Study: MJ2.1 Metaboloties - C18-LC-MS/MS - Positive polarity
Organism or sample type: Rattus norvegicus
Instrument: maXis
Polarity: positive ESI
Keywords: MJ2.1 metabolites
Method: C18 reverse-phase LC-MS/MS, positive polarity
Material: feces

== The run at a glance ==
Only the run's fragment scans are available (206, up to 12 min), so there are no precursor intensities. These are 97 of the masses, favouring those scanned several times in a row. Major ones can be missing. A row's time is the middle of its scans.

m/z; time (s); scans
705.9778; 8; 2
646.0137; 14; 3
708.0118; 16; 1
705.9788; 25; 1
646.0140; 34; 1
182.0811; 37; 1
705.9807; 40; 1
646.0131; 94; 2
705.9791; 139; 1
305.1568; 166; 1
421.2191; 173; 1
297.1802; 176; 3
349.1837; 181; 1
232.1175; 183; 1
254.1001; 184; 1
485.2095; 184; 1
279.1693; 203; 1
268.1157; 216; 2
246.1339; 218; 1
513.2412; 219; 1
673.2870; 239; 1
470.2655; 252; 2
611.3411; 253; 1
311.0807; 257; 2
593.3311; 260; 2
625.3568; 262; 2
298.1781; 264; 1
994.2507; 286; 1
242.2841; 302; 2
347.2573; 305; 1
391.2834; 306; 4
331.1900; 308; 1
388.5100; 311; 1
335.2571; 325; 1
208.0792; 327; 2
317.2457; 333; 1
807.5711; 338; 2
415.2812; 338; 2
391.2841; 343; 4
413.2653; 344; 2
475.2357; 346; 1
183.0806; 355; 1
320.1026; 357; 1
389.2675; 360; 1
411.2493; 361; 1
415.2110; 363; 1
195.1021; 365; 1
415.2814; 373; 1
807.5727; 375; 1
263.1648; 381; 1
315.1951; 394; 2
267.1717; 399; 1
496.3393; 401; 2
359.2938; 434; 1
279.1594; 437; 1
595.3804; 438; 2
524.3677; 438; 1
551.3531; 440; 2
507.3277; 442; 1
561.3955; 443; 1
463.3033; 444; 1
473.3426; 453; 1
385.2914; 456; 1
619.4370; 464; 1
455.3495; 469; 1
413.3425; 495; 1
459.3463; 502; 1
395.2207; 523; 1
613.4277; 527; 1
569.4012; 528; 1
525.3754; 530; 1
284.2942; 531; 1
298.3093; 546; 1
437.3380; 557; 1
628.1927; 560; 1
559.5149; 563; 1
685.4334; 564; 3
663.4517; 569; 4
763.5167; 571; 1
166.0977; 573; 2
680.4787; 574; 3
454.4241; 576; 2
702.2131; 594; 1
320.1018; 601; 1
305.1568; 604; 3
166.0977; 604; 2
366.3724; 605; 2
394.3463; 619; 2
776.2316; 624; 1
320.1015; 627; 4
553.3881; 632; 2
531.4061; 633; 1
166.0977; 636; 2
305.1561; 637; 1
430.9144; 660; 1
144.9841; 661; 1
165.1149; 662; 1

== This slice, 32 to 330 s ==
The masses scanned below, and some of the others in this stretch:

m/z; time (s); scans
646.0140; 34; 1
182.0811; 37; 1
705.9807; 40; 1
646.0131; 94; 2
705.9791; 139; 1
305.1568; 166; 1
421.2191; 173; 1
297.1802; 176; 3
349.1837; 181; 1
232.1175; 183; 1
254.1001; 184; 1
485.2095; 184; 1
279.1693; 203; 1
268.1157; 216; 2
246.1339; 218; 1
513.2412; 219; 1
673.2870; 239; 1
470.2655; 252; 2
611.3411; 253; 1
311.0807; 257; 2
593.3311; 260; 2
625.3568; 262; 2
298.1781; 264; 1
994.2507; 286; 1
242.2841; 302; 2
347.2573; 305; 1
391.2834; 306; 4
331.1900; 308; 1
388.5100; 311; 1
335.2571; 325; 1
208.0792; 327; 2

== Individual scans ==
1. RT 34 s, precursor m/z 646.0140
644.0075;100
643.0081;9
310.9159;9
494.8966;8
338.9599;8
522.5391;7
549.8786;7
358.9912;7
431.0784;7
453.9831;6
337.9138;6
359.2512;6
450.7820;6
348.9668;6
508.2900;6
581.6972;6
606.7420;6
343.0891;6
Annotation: Likely inorganic or metal-containing ion.

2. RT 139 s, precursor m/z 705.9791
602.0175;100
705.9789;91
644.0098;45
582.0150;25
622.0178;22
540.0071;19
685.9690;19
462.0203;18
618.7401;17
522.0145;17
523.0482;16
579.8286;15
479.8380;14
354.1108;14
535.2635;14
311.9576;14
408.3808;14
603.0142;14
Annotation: Best formula C19H22FNO20S2 as [M+K]+; not identified further.
Fragment ions:
  m/z 523.0482 C17H21FKO15+
  m/z 602.0175 C17H20FKO20+•
  m/z 622.0178 C18H21FNO18S2+ loss of CHKO2
  m/z 644.0098 C19H22FKO19S+•
  m/z 705.9789 C19H22FKNO20S2+ precursor

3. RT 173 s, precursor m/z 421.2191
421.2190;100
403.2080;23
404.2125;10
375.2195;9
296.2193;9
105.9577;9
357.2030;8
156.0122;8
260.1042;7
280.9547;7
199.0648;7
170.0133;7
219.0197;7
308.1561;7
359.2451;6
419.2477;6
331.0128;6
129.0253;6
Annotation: Best ion formula, uncertain: C21H34NaO7+.

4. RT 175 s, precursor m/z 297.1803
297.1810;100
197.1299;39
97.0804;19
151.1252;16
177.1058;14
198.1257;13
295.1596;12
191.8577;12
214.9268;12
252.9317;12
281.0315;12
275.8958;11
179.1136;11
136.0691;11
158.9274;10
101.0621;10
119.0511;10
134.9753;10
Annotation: Best ion formula, uncertain: C15H25N2O4+. This scan alone may not settle the call.

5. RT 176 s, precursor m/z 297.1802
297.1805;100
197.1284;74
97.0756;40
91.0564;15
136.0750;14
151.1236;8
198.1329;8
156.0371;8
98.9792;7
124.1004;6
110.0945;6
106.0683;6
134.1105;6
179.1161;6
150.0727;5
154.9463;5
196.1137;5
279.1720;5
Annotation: Ion C15H25N2O4+, likely [M+H]+ of C15H24N2O4; structure open. This scan alone may not settle the call.
Fragment ions:
  m/z 97.0756 C5H9N2+
  m/z 136.0750 C8H10NO+
  m/z 151.1236 C9H15N2+
  m/z 197.1284 C10H17N2O2+
  m/z 297.1805 C15H25N2O4+ precursor

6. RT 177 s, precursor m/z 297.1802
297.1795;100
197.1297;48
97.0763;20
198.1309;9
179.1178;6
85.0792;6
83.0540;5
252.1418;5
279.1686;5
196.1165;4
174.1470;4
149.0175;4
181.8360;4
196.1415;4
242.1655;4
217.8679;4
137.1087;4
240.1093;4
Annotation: Best ion formula, uncertain: C15H25N2O4+. This scan alone may not settle the call.

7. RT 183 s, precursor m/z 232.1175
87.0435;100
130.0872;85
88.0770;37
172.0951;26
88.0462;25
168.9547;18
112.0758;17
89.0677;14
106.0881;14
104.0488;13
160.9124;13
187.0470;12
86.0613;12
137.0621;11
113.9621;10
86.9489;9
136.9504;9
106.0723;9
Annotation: Tentatively 2-[acetyl(2-acetyloxyethyl)amino]ethyl acetate, CC(=O)OCCN(CCOC(C)=O)C(C)=O (C10H17NO5, [M+H]+).
Fragment ions:
  m/z 87.0435 C4H7O2+
  m/z 104.0488 C7H6N+
  m/z 112.0758 C6H10NO+
  m/z 130.0872 C6H12NO2+
Candidates for C10H17NO5 [M+H]+, with the chance of each:
  2-[acetyl(2-acetyloxyethyl)amino]ethyl acetate, CC(=O)OCCN(CCOC(C)=O)C(C)=O 66%
  something else 34%

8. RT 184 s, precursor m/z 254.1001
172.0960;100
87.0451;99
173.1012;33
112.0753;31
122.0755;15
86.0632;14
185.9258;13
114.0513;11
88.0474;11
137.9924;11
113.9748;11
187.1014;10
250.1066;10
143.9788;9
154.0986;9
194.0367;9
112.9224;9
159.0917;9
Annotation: Comes out with scan 7, and together they fit one molecule, C10H17NO5, as [M+H]+ there and [M+Na]+ here. That would make the ion C10H17NNaO5+.

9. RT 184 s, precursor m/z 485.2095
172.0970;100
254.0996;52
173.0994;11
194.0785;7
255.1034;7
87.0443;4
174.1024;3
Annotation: Appears at about the same time as scan 7, and the two masses fit one molecule, C10H17NO5, as [M+H]+ there and [2M+Na]+ here. The ion is then C20H34N2NaO10+.
Fragment ions:
  m/z 87.0443 C4H7O2+
  m/z 172.0970 C8H14NO3+
  m/z 194.0785 C8H13NNaO3+
  m/z 254.0996 C10H17NNaO5+

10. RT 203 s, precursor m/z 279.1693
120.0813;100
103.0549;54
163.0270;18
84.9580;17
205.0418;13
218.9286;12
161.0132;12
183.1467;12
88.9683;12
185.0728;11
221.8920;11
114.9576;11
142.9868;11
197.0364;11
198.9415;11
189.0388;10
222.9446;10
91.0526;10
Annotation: Best ion formula, uncertain: C15H23N2O3+.
Fragment ions:
  m/z 103.0549 C8H7+
  m/z 120.0813 C8H10N+
  m/z 163.0270 C8H5NO3+•

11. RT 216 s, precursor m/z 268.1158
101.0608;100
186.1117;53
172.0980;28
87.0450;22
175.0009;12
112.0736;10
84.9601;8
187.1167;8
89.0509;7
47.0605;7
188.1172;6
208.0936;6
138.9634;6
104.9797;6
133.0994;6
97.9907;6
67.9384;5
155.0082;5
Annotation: Ion formula C11H19NNaO5+; adduct and structure open. Another ion of the same compound would help confirm this.

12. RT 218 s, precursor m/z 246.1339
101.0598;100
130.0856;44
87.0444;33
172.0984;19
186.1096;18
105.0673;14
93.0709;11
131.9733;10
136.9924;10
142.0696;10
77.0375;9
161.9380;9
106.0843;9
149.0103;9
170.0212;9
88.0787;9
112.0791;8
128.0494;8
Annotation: Best ion formula, uncertain: C11H20NO5+.
Fragment ions:
  m/z 87.0444 C4H7O2+
  m/z 93.0709 C7H9+
  m/z 101.0598 C5H9O2+
  m/z 128.0494 C9H6N+
  m/z 130.0856 C6H12NO2+

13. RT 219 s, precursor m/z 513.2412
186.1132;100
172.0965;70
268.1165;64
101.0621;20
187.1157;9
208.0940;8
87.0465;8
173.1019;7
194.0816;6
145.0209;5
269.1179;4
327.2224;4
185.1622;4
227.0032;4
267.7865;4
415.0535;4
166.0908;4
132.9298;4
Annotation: Best ion formula, uncertain: C22H38N2NaO10+.
Fragment ions:
  m/z 172.0965 C8H14NO3+
  m/z 186.1132 C9H16NO3+
  m/z 194.0816 C10H12NO3+
  m/z 208.0940 C9H15NNaO3+
  m/z 268.1165 C11H19NNaO5+

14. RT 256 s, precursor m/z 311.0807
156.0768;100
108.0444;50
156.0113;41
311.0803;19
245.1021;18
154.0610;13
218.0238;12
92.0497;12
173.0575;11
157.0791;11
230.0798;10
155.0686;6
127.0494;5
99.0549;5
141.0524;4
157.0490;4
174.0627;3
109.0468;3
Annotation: Likely Sulfadimethoxine, COc1cc(NS(=O)(=O)c2ccc(N)cc2)nc(OC)n1 (C12H14N4O4S, [M+H]+).
Fragment ions:
  m/z 92.0497 C6H6N+
  m/z 99.0549 C4H7N2O+
  m/z 108.0444 C6H6NO+
  m/z 127.0494 C5H7N2O2+
  m/z 154.0610 C6H8N3O2+
  m/z 156.0113 C6H6NO2S+
  m/z 156.0768 C6H10N3O2+
  m/z 173.0575 C9H7N3O+•
  m/z 218.0238 C6H8N3O4S+ loss of C6H7N
  m/z 245.1021 C12H13N4O2+ loss of H2O2S
  m/z 311.0803 C12H15N4O4S+ precursor
Candidates for C12H14N4O4S [M+H]+, with the chance of each:
  Sulfadimethoxine, COc1cc(NS(=O)(=O)c2ccc(N)cc2)nc(OC)n1 78%
  sulphamoprine, COc1cc(OC)nc(NS(=O)(=O)c2ccc(N)cc2)n1 9%
  Sulfadoxine, COc1ncnc(NS(=O)(=O)c2ccc(N)cc2)c1OC 5%
  something else 8%

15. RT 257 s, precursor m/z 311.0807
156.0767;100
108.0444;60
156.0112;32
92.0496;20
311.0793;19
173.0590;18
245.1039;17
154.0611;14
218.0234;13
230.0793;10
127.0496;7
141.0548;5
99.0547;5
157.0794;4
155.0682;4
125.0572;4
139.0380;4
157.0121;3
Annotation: Likely Sulfadimethoxine, COc1cc(NS(=O)(=O)c2ccc(N)cc2)nc(OC)n1 (C12H14N4O4S, [M+H]+). Likely class: Benzene and substituted derivatives.
Fragment ions:
  m/z 92.0496 C6H6N+
  m/z 99.0547 C4H7N2O+
  m/z 108.0444 C6H6NO+
  m/z 127.0496 C5H7N2O2+
  m/z 141.0548 C7H9O3+
  m/z 154.0611 C6H8N3O2+
  m/z 156.0112 C6H6NO2S+
  m/z 156.0767 C6H10N3O2+
  m/z 218.0234 C6H8N3O4S+ loss of C6H7N
  m/z 245.1039 C12H13N4O2+ loss of H2O2S
  m/z 311.0793 C12H15N4O4S+ precursor
Candidates for C12H14N4O4S [M+H]+, with the chance of each:
  Sulfadimethoxine, COc1cc(NS(=O)(=O)c2ccc(N)cc2)nc(OC)n1 77%
  sulphamoprine, COc1cc(OC)nc(NS(=O)(=O)c2ccc(N)cc2)n1 9%
  Sulfadoxine, COc1ncnc(NS(=O)(=O)c2ccc(N)cc2)c1OC 5%
  something else 9%

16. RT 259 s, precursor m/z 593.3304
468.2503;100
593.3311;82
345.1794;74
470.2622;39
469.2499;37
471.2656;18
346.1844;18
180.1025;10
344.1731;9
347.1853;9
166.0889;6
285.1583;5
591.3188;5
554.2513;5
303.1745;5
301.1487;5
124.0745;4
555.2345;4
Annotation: Tentatively Urobilinogen, CCC1=C(C)C(Cc2[nH]c(Cc3[nH]c(CC4NC(=O)C(C)=C4CC)c(C)c3CCC(=O)O)c(CCC(=O)O)c2C)NC1=O (C33H44N4O6, [M+H]+).
Fragment ions:
  m/z 180.1025 C10H14NO2+
  m/z 303.1745 C22H23O+
  m/z 345.1794 C19H25N2O4+
  m/z 468.2503 C26H34N3O5+
  m/z 469.2499 C30H33N2O3+
  m/z 593.3311 C33H45N4O6+ precursor
Candidates for C33H44N4O6 [M+H]+, with the chance of each:
  Urobilinogen, CCC1=C(C)C(Cc2[nH]c(Cc3[nH]c(CC4NC(=O)C(C)=C4CC)c(C)c3CCC(=O)O)c(CCC(=O)O)c2C)NC1=O 57%
  CCC=C(C)C(Cc1[nH]c(C=C2N=C(CC3NC(=O)C(C)=C3CC)C(C)=C2CCC(=O)O)c(CCC(=O)O)c1C)NC=O 4%
  CCC1=C(C)C(Cc2[nH]c(Cc3[nH]c(CC4NC(=O)C(CC)=C4C)c(C)c3CCC(=O)O)c(CCC(=O)O)c2C)NC1=O 4%
  something else 35%

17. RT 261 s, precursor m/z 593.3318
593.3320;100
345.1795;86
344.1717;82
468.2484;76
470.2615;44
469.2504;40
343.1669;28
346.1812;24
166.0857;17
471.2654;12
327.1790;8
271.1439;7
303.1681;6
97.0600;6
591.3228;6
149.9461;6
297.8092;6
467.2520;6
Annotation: Ion C33H45N4O6+, likely [M+H]+ of C33H44N4O6; structure open. Likely class: Tetrapyrroles and derivatives.
Fragment ions:
  m/z 166.0857 C9H12NO2+
  m/z 271.1439 C16H19N2O2+
  m/z 343.1669 C19H23N2O4+
  m/z 344.1717 C19H24N2O4+•
  m/z 345.1795 C19H25N2O4+
  m/z 467.2520 C27H35N2O5+
  m/z 468.2484 C26H34N3O5+
  m/z 469.2504 C30H33N2O3+
  m/z 593.3320 C33H45N4O6+ precursor
Candidates for C33H44N4O6 [M+H]+, with the chance of each:
  CCC1=C(C)C(=O)NC1CC1=NC(=Cc2[nH]c(CC3NC(=O)C(CC)C3C)c(C)c2CCC(=O)O)C(CCC(=O)O)=C1C (in silico) 12%
  CCC=C(C)C(Cc1[nH]c(C=C2N=C(CC3NC(=O)C(C)=C3CC)C(C)=C2CCC(=O)O)c(CCC(=O)O)c1C)NC=O 4%
  something else 84%

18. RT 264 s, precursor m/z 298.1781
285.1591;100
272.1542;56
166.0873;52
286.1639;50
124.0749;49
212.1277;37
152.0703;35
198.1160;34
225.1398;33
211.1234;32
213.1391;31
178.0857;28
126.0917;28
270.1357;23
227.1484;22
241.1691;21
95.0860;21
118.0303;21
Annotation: By mass alone: 126.0917 C7H12NO+, 95.0860 C7H11+. No confident formula. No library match.

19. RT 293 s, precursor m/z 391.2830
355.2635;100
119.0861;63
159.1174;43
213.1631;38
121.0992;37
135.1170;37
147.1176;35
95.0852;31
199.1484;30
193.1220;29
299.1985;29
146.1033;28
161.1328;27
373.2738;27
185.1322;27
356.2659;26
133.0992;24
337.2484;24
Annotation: Ion formula C24H39O4+; adduct and structure open.

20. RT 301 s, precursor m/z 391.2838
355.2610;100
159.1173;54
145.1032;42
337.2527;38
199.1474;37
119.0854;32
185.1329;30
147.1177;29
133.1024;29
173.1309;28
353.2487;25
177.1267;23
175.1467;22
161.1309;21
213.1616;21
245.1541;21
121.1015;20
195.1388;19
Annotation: Ion formula C24H39O4+; adduct and structure open.
Fragment ions:
  m/z 119.0854 C9H11+
  m/z 121.1015 C9H13+
  m/z 147.1177 C11H15+
  m/z 159.1173 C12H15+
  m/z 177.1267 C12H17O+
  m/z 185.1329 C14H17+
  m/z 195.1388 C12H19O2+
  m/z 199.1474 C15H19+
  m/z 245.1541 C16H21O2+
  m/z 337.2527 C24H33O+ loss of 3 H2O
Candidates for C24H38O4 [M+H]+, with the chance of each:
  3a,7k-chenodeoxy-cholic-acid, CC(CCC(=O)O)C1CCC2C3C(=O)CC4CC(O)CCC4(C)C3CCC12C 11%
  7alpha-hydroxy-3-oxo-5beta-cholan-24-oate, CC(CCC(=O)O)C1CCC2C3C(O)CC4CC(=O)CCC4(C)C3CCC12C 6%
  3beta,7alpha-Dihydroxychol-4-en-24-oic Acid, CC(CCC(=O)O)C1CCC2C3C(O)CC4=CC(O)CCC4(C)C3CCC12C 5%
  something else 78%

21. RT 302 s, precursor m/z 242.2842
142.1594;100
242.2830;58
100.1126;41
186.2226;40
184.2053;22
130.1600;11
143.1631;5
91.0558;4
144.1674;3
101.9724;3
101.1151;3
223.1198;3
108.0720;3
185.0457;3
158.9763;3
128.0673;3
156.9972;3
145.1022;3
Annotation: Tentatively Tetrabutylammonium, CCCC[N+](CCCC)(CCCC)CCCC (C16H36N, [M]+). Likely class: Organonitrogen compounds. This scan alone may not settle the call.
Fragment ions:
  m/z 100.1126 C6H14N+
  m/z 142.1594 C9H20N+
  m/z 184.2053 C12H26N+ loss of C4H10
  m/z 186.2226 C12H28N+ loss of C4H8
  m/z 242.2830 C16H36N+ precursor
Candidates, with the chance of each:
  Tetrabutylammonium, CCCC[N+](CCCC)(CCCC)CCCC as [M]+ 54%
  dibutyl-ethyl-hexylazanium, CCCCCC[N+](CC)(CCCC)CCCC as [M]+ 9%
  Hexadecylamine, CCCCCCCCCCCCCCCCN as [M+H]+ 6%
  tributyl(2-methylpropyl)azanium, CCCC[N+](CCCC)(CCCC)CC(C)C as [M]+ 6%
  dibutyl-bis(2-methylpropyl)azanium, CCCC[N+](CCCC)(CC(C)C)CC(C)C as [M]+ 4%
  something else 21%

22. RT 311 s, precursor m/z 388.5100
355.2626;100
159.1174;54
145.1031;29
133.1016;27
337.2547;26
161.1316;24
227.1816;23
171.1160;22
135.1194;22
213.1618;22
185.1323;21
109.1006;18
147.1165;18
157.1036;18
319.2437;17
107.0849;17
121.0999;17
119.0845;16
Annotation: By mass alone: 171.1160 C13H15+, 159.1174 C12H15+, 147.1165 C11H15+, 133.1016 C10H13+, 109.1006 C8H13+, 107.0849 C8H11+. No confident formula. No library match.

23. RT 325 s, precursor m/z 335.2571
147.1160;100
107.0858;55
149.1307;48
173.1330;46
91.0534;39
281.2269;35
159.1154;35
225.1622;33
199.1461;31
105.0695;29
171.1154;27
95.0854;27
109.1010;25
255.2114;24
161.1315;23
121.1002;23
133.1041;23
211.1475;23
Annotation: Ion formula C21H35O3+; adduct and structure open. This scan alone may not settle the call.
Fragment ions:
  m/z 91.0534 C7H7+
  m/z 95.0854 C7H11+
  m/z 105.0695 C8H9+
  m/z 107.0858 C8H11+
  m/z 109.1010 C8H13+
  m/z 121.1002 C9H13+
  m/z 147.1160 C11H15+
  m/z 161.1315 C12H17+
  m/z 173.1330 C13H17+
  m/z 255.2114 C19H27+
  m/z 281.2269 C21H29+ loss of 3 H2O
Candidates for C21H34O3 [M+H]+, with the chance of each:
  11-Keto-pregnanediol, CC(O)C1CCC2C3CCC4CC(O)CCC4(C)C3C(=O)CC12C 41%
  5alpha-pregnan-3alpha,11beta-diol-20-one, CC(=O)C1CCC2C3CCC4CC(O)CCC4(C)C3C(O)CC12C 4%
  something else 55%

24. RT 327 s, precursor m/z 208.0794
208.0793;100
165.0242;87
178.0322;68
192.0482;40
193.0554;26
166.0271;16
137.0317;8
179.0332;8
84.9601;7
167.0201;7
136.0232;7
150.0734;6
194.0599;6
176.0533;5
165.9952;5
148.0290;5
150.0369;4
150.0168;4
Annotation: Ion C11H14NOS+, likely [M+H]+ of C11H13NOS; structure open. This scan alone may not settle the call.
Fragment ions:
  m/z 150.0369 C8H8NS+ loss of C3H6O
  m/z 165.0242 C8H7NOS+•
  m/z 176.0533 C10H10NS+ loss of CH4O
  m/z 178.0322 C9H8NOS+ loss of C2H6
  m/z 192.0482 C10H10NOS+ loss of CH4
  m/z 193.0554 C10H11NOS+•
  m/z 208.0793 C11H14NOS+ precursor

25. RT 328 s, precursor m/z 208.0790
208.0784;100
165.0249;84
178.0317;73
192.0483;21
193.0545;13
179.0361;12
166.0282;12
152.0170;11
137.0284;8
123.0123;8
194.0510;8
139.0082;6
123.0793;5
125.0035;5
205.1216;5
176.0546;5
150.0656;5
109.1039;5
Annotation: Ion C11H14NOS+, likely [M+H]+ of C11H13NOS; structure open. This scan alone may not settle the call.
Fragment ions:
  m/z 152.0170 C7H6NOS+ loss of C4H8
  m/z 165.0249 C8H7NOS+•
  m/z 178.0317 C9H8NOS+ loss of C2H6
  m/z 192.0483 C10H10NOS+ loss of CH4
  m/z 208.0784 C11H14NOS+ precursor

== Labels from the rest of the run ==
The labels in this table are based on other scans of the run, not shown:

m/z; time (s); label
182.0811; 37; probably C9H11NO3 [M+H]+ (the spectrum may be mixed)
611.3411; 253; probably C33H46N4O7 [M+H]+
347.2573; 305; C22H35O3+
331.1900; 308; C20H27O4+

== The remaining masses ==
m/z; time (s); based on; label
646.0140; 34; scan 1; probably an inorganic or metal-containing ion
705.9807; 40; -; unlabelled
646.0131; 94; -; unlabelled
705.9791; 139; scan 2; probably C19H22FNO20S2 [M+K]+
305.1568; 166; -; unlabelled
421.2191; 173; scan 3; tentatively C21H34NaO7+
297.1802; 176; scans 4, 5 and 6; probably C15H24N2O4 [M+H]+
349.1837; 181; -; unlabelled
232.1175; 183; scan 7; tentatively 2-[acetyl(2-acetyloxyethyl)amino]ethyl acetate, C10H17NO5 [M+H]+, usually a lab contaminant
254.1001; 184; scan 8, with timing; probably [M+Na]+ of the molecule that gives 232.1175 (C10H17NO5), usually a lab contaminant
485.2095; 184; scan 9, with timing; probably [2M+Na]+ of the molecule that gives 232.1175 (C10H17NO5), usually a lab contaminant
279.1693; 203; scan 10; tentatively C15H23N2O3+
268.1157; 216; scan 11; probably C11H19NNaO5+
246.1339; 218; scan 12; tentatively C11H20NO5+
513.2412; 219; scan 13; tentatively C22H38N2NaO10+
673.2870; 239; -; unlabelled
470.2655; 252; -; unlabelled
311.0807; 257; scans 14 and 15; likely Sulfadimethoxine, C12H14N4O4S [M+H]+, often an added standard
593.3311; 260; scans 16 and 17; tentatively Urobilinogen, C33H44N4O6 [M+H]+
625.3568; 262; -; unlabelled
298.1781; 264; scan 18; unlabelled
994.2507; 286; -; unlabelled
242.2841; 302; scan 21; tentatively Tetrabutylammonium, C16H36N [M]+, usually a lab contaminant
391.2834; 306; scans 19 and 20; probably C24H39O4+
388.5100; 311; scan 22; unlabelled
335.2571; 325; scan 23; probably C21H35O3+
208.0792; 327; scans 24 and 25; probably C11H13NOS [M+H]+

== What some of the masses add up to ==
- At 183 s, 3 masses probably come from one molecule, tentatively 2-[acetyl(2-acetyloxyethyl)amino]ethyl acetate (C10H17NO5), usually a lab contaminant: 232.1175 [M+H]+, 254.1001 [M+Na]+ and 485.2095 [2M+Na]+.